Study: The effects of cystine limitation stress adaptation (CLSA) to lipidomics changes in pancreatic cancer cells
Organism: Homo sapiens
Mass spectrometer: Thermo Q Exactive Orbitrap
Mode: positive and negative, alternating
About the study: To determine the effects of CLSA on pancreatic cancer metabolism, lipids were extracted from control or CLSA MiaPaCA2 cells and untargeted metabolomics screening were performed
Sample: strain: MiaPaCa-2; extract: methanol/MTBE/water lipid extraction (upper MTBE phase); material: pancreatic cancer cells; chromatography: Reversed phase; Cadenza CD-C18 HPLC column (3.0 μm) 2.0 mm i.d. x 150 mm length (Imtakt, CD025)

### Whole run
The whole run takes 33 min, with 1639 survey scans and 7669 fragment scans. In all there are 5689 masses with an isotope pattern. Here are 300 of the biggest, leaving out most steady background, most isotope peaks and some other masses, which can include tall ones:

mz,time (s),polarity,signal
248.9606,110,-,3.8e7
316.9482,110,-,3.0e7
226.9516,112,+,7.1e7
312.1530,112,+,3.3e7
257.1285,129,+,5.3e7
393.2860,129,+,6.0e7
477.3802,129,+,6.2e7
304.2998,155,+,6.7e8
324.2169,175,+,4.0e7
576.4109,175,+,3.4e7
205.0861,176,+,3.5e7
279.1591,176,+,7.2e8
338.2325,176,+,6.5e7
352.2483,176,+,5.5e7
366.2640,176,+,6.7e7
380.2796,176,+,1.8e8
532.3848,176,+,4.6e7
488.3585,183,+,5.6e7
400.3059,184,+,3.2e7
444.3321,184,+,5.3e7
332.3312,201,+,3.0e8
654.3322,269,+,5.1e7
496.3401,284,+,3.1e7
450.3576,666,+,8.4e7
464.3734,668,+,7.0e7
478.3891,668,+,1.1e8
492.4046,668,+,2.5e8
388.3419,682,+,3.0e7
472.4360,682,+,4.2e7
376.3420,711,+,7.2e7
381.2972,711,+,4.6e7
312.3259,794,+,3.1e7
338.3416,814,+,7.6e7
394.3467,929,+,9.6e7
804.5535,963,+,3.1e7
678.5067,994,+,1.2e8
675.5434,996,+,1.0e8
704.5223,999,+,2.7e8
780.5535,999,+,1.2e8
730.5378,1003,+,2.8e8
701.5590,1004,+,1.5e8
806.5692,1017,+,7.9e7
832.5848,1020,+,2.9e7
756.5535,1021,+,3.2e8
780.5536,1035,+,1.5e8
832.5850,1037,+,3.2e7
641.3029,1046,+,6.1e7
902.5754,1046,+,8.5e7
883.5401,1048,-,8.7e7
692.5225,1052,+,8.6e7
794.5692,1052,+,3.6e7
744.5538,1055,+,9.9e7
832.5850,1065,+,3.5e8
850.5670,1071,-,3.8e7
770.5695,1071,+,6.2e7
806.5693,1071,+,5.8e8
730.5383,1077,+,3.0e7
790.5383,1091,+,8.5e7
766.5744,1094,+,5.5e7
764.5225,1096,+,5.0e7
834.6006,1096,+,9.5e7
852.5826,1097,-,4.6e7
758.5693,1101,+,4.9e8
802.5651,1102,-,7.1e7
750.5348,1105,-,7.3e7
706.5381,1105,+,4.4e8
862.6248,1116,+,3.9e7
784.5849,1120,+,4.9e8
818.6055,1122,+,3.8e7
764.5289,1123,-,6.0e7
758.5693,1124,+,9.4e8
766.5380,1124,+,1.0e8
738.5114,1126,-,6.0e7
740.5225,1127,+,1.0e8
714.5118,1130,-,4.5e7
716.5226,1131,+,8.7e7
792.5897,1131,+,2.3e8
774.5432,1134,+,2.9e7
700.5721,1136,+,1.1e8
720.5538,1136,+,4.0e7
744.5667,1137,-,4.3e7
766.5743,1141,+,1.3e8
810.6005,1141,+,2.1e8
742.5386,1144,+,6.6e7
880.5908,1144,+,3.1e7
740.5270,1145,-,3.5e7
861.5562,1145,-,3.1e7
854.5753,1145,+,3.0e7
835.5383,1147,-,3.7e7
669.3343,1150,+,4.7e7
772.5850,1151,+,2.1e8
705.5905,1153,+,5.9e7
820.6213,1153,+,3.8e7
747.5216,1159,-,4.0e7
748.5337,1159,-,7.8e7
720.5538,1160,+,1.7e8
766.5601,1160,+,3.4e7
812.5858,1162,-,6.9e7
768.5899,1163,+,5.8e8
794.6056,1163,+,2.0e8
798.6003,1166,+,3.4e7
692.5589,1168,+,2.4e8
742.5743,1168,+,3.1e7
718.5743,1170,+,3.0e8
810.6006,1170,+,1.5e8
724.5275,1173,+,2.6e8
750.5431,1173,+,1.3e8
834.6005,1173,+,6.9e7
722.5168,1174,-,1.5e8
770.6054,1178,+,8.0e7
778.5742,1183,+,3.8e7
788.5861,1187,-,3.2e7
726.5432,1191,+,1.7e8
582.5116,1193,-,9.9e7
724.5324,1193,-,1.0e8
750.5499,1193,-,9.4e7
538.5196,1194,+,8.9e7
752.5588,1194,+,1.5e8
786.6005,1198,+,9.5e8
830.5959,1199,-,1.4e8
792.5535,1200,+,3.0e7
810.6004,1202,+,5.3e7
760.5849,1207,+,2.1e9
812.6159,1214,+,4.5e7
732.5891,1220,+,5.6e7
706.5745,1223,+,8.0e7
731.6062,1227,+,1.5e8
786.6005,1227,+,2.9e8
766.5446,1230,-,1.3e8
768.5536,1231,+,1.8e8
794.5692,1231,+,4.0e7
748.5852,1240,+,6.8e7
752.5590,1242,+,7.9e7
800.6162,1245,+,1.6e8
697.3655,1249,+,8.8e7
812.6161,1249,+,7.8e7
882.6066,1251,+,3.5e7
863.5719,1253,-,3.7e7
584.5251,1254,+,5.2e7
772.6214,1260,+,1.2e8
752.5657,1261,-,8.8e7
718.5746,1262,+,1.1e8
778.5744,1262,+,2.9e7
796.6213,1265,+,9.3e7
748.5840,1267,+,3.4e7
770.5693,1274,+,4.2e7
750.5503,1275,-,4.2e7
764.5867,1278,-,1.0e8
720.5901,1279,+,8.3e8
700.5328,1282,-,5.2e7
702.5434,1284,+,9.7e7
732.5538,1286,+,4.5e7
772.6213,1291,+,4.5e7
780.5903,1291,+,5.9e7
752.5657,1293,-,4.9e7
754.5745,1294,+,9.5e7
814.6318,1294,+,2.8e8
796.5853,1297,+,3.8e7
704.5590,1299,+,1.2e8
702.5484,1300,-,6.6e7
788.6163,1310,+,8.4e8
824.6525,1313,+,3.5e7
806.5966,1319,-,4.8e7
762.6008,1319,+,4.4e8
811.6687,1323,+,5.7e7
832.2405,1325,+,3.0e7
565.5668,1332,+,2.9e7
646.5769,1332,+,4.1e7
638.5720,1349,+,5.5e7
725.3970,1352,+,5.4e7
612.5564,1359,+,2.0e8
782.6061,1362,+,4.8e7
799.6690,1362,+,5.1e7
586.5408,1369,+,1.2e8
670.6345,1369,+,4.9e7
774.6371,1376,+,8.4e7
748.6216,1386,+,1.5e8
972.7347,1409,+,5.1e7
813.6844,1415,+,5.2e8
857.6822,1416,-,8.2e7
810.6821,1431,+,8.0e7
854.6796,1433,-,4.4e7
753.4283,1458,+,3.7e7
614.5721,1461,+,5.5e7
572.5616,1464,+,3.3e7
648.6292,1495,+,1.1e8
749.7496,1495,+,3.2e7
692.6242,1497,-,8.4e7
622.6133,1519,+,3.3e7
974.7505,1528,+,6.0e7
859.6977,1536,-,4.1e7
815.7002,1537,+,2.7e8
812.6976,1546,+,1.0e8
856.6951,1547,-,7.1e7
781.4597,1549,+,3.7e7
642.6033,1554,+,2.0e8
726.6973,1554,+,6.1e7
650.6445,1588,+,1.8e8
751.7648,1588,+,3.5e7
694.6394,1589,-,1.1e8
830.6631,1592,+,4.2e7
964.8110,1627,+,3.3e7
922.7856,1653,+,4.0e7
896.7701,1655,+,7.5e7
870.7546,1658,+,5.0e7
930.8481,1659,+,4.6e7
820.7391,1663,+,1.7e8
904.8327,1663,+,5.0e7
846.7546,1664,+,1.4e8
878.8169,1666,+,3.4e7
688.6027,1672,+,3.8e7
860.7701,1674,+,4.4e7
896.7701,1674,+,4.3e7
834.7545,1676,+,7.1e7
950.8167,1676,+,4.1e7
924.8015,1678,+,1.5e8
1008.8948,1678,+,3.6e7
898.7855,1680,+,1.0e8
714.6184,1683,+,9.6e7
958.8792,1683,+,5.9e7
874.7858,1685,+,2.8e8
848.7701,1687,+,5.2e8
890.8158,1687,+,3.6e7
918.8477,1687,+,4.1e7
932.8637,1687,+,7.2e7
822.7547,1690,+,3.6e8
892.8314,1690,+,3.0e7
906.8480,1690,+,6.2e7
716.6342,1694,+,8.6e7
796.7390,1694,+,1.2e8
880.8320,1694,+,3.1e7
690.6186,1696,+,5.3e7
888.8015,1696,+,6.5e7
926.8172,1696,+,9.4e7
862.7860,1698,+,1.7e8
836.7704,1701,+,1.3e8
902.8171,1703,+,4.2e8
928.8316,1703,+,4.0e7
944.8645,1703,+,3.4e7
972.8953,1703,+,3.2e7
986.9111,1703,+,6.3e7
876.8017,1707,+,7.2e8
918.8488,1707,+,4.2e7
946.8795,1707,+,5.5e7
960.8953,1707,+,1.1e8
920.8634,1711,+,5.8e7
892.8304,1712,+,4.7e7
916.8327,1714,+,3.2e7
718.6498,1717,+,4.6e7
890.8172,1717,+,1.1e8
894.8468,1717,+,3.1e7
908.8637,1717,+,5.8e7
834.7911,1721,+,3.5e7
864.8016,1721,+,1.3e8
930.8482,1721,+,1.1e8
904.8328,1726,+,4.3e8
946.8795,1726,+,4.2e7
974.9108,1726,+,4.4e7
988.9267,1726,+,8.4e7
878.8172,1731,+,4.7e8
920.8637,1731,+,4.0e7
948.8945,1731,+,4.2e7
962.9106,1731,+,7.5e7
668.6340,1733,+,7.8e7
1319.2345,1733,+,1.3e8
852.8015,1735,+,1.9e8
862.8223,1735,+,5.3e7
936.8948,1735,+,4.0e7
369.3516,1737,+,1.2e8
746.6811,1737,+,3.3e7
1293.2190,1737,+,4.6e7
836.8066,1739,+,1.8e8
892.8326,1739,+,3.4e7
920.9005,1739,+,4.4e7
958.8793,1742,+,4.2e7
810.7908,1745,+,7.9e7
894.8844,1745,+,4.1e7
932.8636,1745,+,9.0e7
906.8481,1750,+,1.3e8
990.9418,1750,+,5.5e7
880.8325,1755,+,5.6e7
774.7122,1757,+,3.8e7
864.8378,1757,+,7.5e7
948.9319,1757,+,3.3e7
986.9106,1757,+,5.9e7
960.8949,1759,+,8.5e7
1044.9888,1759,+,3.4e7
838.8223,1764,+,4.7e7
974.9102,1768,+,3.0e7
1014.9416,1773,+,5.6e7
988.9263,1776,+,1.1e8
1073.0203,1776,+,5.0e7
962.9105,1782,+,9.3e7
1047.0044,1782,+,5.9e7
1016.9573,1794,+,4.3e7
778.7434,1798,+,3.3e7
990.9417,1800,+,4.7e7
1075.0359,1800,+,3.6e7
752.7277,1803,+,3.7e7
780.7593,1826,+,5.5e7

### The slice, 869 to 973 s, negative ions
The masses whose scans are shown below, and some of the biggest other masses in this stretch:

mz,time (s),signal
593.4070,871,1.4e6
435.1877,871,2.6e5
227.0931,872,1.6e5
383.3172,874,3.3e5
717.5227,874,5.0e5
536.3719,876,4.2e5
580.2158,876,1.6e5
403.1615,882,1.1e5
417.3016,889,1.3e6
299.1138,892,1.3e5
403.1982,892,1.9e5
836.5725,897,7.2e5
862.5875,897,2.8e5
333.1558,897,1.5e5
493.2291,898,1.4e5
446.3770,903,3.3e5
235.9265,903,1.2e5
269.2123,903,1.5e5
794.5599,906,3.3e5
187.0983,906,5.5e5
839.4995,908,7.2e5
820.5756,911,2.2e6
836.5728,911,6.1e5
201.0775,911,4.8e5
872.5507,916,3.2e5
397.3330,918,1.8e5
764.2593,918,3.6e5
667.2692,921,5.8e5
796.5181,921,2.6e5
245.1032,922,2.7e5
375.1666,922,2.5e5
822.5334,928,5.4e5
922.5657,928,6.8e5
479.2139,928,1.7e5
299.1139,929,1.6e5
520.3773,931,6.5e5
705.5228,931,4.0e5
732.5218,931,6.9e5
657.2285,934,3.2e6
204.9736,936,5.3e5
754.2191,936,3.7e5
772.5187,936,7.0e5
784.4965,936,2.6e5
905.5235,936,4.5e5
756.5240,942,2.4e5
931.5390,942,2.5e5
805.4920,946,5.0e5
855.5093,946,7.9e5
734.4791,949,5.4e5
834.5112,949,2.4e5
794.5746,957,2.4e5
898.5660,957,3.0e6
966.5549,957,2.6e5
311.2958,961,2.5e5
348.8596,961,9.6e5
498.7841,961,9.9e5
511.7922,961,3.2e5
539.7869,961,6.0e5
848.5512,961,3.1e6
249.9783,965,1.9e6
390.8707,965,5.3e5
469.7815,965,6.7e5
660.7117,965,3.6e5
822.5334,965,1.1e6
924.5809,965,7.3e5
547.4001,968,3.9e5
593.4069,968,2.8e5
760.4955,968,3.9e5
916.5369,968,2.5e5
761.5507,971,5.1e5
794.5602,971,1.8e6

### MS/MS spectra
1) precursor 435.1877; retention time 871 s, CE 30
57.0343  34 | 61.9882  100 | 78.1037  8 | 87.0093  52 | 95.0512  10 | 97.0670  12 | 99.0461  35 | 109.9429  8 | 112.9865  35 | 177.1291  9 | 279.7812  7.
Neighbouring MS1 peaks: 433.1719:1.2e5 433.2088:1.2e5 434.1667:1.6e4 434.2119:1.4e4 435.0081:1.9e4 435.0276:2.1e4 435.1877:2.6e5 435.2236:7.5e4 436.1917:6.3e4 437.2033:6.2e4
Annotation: Small ions: 87.0093 C3H3O3-, 57.0343 C3H5O-. No formula scored well. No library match.

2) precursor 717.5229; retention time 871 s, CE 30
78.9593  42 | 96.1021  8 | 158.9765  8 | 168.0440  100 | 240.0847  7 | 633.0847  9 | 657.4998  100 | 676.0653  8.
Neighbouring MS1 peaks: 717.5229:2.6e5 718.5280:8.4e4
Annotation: Lipid: SM 32:2;O2 (C37H73N2O6P, [M+HCOO]-).
Annotated peaks: 657.4998: C36H70N2O6P- (loss of C2H4O2); 168.0440: C4H11NO4P-; 78.9593: O3P-

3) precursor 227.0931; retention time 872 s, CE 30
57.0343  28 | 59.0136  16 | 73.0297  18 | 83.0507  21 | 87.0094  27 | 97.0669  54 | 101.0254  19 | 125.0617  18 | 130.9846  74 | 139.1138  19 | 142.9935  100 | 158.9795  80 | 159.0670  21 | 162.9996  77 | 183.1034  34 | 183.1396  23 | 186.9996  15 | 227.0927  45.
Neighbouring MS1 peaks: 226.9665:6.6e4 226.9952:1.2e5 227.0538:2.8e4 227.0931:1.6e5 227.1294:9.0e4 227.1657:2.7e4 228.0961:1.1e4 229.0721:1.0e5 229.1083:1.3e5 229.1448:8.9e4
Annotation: Ion formula C11H15O5-; adduct and structure open. This ion alone may not settle the call. The spectrum may be mixed.

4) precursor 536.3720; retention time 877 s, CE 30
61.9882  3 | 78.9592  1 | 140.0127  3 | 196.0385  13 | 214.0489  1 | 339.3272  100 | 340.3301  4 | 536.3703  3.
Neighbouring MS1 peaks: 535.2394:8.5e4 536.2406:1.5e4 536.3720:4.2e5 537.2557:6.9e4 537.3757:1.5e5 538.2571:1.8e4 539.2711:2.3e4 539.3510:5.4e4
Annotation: Lipid: LPE 22:0 (C27H56NO7P, [M-H]-).
Annotated peaks: 536.3703: precursor; 339.3272: C22H43O2-; 196.0385: C5H11NO5P-

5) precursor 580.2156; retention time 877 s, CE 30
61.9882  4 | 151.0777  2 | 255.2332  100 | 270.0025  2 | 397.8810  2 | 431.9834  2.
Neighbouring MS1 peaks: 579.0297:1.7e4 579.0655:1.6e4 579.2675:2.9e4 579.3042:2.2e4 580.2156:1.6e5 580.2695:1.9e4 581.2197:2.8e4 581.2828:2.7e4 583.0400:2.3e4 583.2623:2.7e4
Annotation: Tentative formulas, best first: C24H39NO13P-, score 0.49. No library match.

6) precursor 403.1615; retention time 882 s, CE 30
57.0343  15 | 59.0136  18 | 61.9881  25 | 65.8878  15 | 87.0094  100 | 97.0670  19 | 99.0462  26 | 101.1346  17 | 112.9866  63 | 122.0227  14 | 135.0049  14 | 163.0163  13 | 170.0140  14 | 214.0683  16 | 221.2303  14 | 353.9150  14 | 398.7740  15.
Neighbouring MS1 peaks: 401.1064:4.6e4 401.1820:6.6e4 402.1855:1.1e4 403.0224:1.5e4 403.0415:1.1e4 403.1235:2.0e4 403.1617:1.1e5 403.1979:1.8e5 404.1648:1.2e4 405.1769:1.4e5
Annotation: Ion formula probably C18H27O10-. This spectrum alone may not be enough to confirm it. The spectrum may be mixed.

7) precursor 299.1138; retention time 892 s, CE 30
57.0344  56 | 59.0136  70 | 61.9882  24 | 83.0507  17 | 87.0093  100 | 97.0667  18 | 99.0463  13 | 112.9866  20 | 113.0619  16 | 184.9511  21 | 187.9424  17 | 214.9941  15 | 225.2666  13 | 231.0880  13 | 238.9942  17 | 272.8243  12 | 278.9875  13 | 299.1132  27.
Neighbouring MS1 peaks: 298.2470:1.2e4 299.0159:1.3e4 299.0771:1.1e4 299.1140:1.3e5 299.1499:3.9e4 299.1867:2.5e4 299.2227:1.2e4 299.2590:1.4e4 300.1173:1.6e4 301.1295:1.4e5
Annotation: Ion formula probably C14H19O7-. This scan alone may not settle the call. Estimated probability 0.79.
Annotated peaks: 299.1132: precursor; 231.0880: C10H15O6- (loss of C4H4O); 113.0619: C6H9O2-; 97.0667: C6H9O-; 87.0093: C3H3O3-; 83.0507: C5H7O-; 59.0136: C2H3O2-; 57.0344: C3H5O-

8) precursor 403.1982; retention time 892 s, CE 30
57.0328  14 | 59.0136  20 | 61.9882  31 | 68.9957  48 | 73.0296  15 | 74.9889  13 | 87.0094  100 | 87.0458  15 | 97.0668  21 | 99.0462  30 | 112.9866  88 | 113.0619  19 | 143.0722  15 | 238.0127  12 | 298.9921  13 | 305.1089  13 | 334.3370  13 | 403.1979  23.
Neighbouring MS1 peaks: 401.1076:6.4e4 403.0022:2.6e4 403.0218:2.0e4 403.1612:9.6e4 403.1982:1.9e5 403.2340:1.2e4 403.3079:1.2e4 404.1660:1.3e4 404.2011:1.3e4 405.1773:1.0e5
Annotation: Ion formula probably C19H31O9-. This spectrum alone may not be enough to confirm it.

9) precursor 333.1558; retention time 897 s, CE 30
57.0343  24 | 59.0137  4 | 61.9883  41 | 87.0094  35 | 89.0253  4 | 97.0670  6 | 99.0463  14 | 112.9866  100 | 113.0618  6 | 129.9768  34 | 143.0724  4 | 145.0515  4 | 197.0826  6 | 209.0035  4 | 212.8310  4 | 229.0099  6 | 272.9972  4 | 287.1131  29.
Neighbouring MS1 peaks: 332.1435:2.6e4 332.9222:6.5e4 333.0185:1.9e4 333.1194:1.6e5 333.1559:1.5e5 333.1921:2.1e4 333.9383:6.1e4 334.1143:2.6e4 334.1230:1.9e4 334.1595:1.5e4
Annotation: Ion formula probably C15H25O8-. This spectrum alone may not be enough to confirm it. The spectrum may be mixed.

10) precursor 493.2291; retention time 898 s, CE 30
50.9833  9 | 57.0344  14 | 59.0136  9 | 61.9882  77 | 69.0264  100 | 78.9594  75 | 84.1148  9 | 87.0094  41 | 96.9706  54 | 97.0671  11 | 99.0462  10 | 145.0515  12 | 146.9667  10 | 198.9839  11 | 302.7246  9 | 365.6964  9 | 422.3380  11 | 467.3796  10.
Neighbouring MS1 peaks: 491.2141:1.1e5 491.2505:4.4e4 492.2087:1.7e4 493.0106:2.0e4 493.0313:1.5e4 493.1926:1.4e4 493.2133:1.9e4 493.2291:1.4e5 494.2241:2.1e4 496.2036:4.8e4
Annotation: Small ions: 87.0094 C3H3O3-, 59.0136 C2H3O2-, 57.0344 C3H5O-. No formula scored well. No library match.

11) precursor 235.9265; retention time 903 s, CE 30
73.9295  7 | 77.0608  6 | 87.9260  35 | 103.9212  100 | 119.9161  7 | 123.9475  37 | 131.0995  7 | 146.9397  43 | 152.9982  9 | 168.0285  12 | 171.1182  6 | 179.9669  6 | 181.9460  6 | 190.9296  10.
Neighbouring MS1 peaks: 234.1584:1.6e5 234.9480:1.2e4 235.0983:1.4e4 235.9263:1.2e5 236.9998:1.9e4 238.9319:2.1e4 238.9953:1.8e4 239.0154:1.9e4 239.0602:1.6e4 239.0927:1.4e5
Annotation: Reads as inorganic or metal-containing ion. Estimated probability 0.80.

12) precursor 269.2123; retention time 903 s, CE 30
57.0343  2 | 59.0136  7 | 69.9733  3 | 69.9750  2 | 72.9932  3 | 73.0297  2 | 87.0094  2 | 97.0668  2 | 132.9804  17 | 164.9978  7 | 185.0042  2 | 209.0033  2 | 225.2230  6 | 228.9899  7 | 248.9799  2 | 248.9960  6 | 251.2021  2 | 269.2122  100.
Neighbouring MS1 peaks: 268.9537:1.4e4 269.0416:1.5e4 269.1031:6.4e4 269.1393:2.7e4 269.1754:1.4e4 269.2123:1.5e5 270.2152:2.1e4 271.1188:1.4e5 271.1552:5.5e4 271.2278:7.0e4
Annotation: Ion formula probably C16H29O3-.

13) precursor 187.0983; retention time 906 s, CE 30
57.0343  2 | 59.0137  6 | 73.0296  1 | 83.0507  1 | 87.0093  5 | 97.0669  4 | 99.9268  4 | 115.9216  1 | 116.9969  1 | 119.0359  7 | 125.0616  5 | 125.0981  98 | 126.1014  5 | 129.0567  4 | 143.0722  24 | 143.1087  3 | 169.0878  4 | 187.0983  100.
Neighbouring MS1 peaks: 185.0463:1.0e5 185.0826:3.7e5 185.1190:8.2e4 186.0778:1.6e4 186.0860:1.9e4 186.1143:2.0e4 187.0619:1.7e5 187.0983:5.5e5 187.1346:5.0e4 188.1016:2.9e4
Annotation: Likely formula C9H16O4 ([M-H]-, ion C9H15O4-). Estimated probability 0.89.
Candidates for C9H16O4 [M-H]-, with the chance of each: Azelaic acid, O=C(O)CCCCCCCC(=O)O: 0.17; Aspinonene, CC(O)C=CC(O)(CO)C1OC1C: 0.04; not listed: 0.79
Annotated peaks: 187.0983: precursor; 143.0722: C7H11O3- (loss of C2H4O); 129.0567: C6H9O3- (loss of C3H6O); 125.0981: C8H13O- (loss of CH2O3); 125.0616: C7H9O2- (loss of C2H6O2); 119.0359: C4H7O4- (loss of C5H8); 97.0669: C6H9O- (loss of C3H6O3); 87.0093: C3H3O3-; 59.0137: C2H3O2-

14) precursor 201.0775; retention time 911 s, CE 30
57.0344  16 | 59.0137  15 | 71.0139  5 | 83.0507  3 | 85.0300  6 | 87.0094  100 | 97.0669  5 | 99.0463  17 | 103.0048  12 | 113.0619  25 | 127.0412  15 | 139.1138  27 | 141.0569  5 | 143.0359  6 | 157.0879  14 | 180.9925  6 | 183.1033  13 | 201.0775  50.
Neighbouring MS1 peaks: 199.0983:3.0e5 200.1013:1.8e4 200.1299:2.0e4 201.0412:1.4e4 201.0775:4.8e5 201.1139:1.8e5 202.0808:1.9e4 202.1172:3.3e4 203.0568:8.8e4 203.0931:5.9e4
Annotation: Ion formula probably C9H13O5-. Estimated probability 0.85.
Annotated peaks: 201.0775: precursor; 157.0879: C8H13O3- (loss of CO2); 143.0359: C6H7O4- (loss of C3H6O); 97.0669: C6H9O-; 87.0094: C3H3O3-; 85.0300: C4H5O2-; 71.0139: C3H3O2-; 59.0137: C2H3O2-; 57.0344: C3H5O-

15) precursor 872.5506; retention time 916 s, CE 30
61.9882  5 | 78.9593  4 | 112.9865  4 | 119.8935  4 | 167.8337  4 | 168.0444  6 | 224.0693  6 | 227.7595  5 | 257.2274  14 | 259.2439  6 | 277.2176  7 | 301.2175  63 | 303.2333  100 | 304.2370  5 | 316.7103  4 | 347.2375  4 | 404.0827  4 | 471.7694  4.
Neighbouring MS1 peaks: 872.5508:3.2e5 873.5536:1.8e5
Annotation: Likely formula C48H78NO8P ([M+HCOO]-, ion C49H79NO10P-). Estimated probability 0.95. Class: Glycerophospholipids.
Annotated peaks: 303.2333: C20H31O2-; 301.2175: C20H29O2-; 277.2176: C18H29O2-; 259.2439: C19H31-; 257.2274: C19H29-; 224.0693: C7H15NO5P-; 78.9593: O3P-

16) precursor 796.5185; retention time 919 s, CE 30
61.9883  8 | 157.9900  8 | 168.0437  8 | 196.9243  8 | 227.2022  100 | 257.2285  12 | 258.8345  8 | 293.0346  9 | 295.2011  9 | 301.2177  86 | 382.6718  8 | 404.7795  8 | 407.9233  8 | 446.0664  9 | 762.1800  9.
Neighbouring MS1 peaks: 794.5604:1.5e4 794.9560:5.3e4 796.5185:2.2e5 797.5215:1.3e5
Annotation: Likely formula C42H74NO8P ([M+HCOO]-, ion C43H75NO10P-). This scan alone may not settle the call. Estimated probability 0.79.
Annotated peaks: 301.2177: C20H29O2-; 257.2285: C19H29-; 227.2022: C14H27O2-; 168.0437: C4H11NO4P-

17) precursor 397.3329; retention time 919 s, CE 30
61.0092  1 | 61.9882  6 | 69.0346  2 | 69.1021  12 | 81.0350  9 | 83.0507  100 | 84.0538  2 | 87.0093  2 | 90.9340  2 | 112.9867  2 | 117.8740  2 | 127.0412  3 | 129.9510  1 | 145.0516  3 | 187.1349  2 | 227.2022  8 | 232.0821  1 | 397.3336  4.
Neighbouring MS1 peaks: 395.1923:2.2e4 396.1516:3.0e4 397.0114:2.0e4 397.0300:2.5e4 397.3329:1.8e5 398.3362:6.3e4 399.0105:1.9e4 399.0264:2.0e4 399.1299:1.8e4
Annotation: Likely formula C24H46O4 ([M-H]-, ion C24H45O4-). Estimated probability 0.94. Class: Fatty Acyls.
Candidates for C24H46O4 [M-H]-, with the chance of each: 6-octadecoxy-6-oxohexanoic acid, CCCCCCCCCCCCCCCCCCOC(=O)CCCCC(=O)O: 0.07; 6-(16-methylheptadecoxy)-6-oxohexanoic acid, CC(C)CCCCCCCCCCCCCCCOC(=O)CCCCC(=O)O: 0.06; 6-(2-heptylundecoxy)-6-oxohexanoic acid, CCCCCCCCCC(CCCCCCC)COC(=O)CCCCC(=O)O: 0.04; CC(CCC(COC(=O)CCCCC(=O)O)C(C)CC(C)(C)C)CC(C)(C)C: 0.04; not listed: 0.79
Annotated peaks: 397.3336: precursor; 227.2022: C14H27O2-; 83.0507: C5H7O-; 81.0350: C5H5O-

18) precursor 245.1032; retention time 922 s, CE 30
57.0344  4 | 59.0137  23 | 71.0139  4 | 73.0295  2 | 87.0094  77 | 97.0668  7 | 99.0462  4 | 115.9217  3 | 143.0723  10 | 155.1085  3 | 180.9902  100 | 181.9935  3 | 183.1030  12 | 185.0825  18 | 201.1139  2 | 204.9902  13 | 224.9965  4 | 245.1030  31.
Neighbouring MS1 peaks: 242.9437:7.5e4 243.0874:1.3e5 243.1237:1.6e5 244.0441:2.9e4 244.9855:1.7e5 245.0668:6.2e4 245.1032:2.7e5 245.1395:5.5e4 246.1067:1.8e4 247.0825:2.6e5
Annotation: Ion formula C11H17O6-; adduct and structure open. Estimated probability 1.00. The spectrum may be mixed.
Annotated peaks: 245.1030: precursor; 185.0825: C9H13O4- (loss of C2H4O2); 183.1030: C10H15O3- (loss of CH2O3); 143.0723: C7H11O3-; 99.0462: C5H7O2-; 97.0668: C6H9O-; 87.0094: C3H3O3-; 59.0137: C2H3O2-

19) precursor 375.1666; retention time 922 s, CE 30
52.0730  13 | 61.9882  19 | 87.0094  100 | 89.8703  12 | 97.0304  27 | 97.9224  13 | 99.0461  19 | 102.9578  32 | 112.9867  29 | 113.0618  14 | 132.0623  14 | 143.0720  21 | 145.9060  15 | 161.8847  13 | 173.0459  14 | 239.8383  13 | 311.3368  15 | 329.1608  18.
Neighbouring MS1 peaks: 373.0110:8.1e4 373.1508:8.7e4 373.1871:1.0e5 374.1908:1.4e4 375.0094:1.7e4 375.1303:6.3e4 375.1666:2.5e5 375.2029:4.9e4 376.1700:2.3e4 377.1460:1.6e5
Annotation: Precursor loses CH2O2 to 329.1608. Small ions: 143.0720 C7H11O3-, 87.0094 C3H3O3-. No formula scored well. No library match.

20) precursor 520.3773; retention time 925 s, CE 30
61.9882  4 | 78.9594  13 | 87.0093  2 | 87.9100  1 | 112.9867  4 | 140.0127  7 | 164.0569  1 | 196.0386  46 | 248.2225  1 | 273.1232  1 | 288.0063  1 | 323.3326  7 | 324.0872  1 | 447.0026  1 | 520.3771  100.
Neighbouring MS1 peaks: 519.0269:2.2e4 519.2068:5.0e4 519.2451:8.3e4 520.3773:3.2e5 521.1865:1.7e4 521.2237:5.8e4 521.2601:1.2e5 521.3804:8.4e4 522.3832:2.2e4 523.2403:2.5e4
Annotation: Ion formula C27H55NO6P-; adduct and structure open. Estimated probability 0.99. Class: Glycerophospholipids.
Annotated peaks: 520.3771: precursor; 323.3326: C22H43O-; 196.0386: C5H11NO5P-; 140.0127: C2H7NO4P-; 78.9594: O3P-

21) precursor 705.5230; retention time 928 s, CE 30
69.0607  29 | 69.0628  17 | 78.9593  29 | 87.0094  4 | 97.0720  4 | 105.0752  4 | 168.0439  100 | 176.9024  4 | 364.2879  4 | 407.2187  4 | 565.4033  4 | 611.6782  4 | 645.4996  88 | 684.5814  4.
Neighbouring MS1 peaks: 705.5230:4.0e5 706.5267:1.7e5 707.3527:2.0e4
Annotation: Fragments are those of a sphingomyelin. Mass fits SM 31:1;O2, C36H73N2O6P, as [M+HCOO]-.
Annotated peaks: 645.4996: C35H70N2O6P- (loss of C2H4O2); 168.0439: C4H11NO4P-; 87.0094: C3H3O3-; 78.9593: O3P-

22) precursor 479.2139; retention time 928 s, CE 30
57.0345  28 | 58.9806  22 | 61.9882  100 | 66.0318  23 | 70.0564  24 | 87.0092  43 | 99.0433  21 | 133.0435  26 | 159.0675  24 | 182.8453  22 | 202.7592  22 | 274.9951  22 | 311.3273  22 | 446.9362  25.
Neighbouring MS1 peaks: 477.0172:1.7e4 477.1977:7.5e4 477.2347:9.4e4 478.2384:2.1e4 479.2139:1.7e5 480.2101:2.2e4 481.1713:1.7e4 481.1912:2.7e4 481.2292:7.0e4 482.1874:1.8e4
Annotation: Small ions: 87.0092 C3H3O3-, 57.0345 C3H5O-. No formula scored well. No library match.

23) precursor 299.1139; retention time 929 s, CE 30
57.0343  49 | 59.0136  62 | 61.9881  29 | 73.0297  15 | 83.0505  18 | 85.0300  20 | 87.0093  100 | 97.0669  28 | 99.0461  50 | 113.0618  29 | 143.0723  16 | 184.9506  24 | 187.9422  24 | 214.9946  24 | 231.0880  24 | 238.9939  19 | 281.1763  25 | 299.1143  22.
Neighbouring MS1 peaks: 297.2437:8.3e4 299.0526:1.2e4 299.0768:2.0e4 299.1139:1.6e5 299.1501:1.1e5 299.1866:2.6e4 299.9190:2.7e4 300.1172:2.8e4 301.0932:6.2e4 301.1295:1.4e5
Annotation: Ion formula C14H19O7-; adduct and structure open. Estimated probability 0.97.
Annotated peaks: 299.1143: precursor; 231.0880: C10H15O6- (loss of C4H4O); 143.0723: C7H11O3-; 113.0618: C6H9O2-; 99.0461: C5H7O2-; 97.0669: C6H9O-; 87.0093: C3H3O3-; 85.0300: C4H5O2-; 83.0505: C5H7O-; 73.0297: C3H5O2-; 59.0136: C2H3O2-; 57.0343: C3H5O-

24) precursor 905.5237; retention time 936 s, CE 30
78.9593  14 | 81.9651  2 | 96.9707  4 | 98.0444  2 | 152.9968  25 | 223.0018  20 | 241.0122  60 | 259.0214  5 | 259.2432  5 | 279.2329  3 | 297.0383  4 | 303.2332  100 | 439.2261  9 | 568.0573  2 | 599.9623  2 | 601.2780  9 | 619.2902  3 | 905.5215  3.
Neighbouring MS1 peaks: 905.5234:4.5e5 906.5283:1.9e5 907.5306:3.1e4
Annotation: The fragments point to phosphatidylinositol: PI 20:4_20:4, C49H79O13P, [M-H]-.
Annotated peaks: 905.5215: precursor; 601.2780: C29H46O11P-; 303.2332: C20H31O2-; 259.2432: C19H31-; 259.0214: C6H12O9P-; 241.0122: C6H10O8P-; 223.0018: C6H8O7P-; 152.9968: C3H6O5P-; 78.9593: O3P-

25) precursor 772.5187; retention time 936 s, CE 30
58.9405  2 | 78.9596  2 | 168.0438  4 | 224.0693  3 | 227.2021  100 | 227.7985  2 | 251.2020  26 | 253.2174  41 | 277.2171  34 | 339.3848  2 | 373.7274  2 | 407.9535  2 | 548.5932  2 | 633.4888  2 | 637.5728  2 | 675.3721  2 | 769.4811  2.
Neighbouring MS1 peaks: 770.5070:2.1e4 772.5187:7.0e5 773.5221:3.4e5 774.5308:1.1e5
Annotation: Ion formula probably C41H75NO10P-. Estimated probability 0.60. Class: Glycerophospholipids.
Annotated peaks: 277.2171: C18H29O2-; 253.2174: C16H29O2-; 251.2020: C16H27O2-; 227.2021: C14H27O2-; 168.0438: C4H11NO4P-

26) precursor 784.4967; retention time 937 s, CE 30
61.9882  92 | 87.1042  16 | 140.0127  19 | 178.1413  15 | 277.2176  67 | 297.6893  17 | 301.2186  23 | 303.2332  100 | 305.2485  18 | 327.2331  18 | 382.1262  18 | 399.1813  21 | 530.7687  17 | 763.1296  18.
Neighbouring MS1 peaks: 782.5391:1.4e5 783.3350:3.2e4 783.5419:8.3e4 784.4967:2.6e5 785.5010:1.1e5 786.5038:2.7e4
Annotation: Fragments are those of a phosphatidylethanolamine. Mass fits PE 40:9, C45H72NO8P, as [M-H]-. Only the total of carbons and double bonds is known.
Annotated peaks: 327.2331: C22H31O2-; 305.2485: C20H33O2-; 303.2332: C20H31O2-; 301.2186: C20H29O2-; 277.2176: C18H29O2-; 140.0127: C2H7NO4P-

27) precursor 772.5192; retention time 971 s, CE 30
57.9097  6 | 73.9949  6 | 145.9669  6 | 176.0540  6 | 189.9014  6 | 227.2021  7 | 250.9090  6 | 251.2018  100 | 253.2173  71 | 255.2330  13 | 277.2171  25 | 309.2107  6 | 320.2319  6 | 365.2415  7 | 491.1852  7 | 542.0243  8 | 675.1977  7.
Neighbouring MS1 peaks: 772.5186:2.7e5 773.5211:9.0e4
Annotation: Likely formula C40H74NO8P ([M+HCOO]-, ion C41H75NO10P-). Estimated probability 0.93. Class: Glycerophospholipids.
Annotated peaks: 277.2171: C18H29O2-; 255.2330: C16H31O2-; 253.2173: C16H29O2-; 251.2018: C16H27O2-; 227.2021: C14H27O2-

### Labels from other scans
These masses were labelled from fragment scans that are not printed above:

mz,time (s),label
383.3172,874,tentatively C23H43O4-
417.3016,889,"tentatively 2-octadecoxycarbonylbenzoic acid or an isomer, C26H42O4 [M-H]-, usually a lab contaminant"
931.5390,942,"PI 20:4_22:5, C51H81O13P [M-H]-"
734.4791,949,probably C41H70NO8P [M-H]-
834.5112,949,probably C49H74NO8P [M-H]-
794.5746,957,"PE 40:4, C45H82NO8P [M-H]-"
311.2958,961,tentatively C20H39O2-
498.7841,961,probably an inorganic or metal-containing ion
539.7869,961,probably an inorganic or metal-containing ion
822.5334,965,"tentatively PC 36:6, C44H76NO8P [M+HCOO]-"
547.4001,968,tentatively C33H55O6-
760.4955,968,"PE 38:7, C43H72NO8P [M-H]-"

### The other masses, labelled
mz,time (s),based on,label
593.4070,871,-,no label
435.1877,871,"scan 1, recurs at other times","no label (perhaps background, or a peak's tail)"
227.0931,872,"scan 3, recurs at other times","probably C11H15O5- (the spectrum may be mixed) (perhaps background, or a peak's tail)"
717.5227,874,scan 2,"SM 32:2;O2, C37H73N2O6P [M+HCOO]-"
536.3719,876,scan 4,"LPE 22:0, C27H56NO7P [M-H]-"
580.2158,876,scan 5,no label
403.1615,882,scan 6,tentatively C18H27O10- (the spectrum may be mixed)
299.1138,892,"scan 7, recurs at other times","tentatively C14H19O7- (perhaps background, or a peak's tail)"
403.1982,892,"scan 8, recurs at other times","tentatively C19H31O9- (perhaps background, or a peak's tail)"
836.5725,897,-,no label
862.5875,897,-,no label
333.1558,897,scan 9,tentatively C15H25O8- (the spectrum may be mixed)
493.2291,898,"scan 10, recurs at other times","no label (perhaps background, or a peak's tail)"
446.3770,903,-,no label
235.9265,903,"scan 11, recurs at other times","probably an inorganic or metal-containing ion (perhaps background, or a peak's tail)"
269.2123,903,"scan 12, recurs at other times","tentatively C16H29O3- (perhaps background, or a peak's tail)"
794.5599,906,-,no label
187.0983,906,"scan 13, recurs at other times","probably C9H16O4 [M-H]- (perhaps background, or a peak's tail)"
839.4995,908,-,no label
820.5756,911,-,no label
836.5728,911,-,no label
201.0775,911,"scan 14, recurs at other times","tentatively C9H13O5- (perhaps background, or a peak's tail)"
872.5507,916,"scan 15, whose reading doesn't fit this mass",no label
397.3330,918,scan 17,probably C24H46O4 [M-H]-
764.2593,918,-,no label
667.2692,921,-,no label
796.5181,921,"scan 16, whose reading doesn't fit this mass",no label
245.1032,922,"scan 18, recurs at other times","C11H17O6- (the spectrum may be mixed) (perhaps background, or a peak's tail)"
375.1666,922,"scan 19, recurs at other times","no label (perhaps background, or a peak's tail)"
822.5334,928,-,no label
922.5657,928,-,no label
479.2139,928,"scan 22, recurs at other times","no label (perhaps background, or a peak's tail)"
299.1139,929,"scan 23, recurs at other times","C14H19O7- (perhaps background, or a peak's tail)"
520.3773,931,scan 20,C27H55NO6P-
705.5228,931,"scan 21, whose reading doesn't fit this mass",no label
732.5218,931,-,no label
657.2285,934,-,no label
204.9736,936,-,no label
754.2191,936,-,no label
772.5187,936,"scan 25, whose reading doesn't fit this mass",no label
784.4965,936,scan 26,"PE 40:9, C45H72NO8P [M-H]-"
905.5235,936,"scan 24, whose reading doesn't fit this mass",no label
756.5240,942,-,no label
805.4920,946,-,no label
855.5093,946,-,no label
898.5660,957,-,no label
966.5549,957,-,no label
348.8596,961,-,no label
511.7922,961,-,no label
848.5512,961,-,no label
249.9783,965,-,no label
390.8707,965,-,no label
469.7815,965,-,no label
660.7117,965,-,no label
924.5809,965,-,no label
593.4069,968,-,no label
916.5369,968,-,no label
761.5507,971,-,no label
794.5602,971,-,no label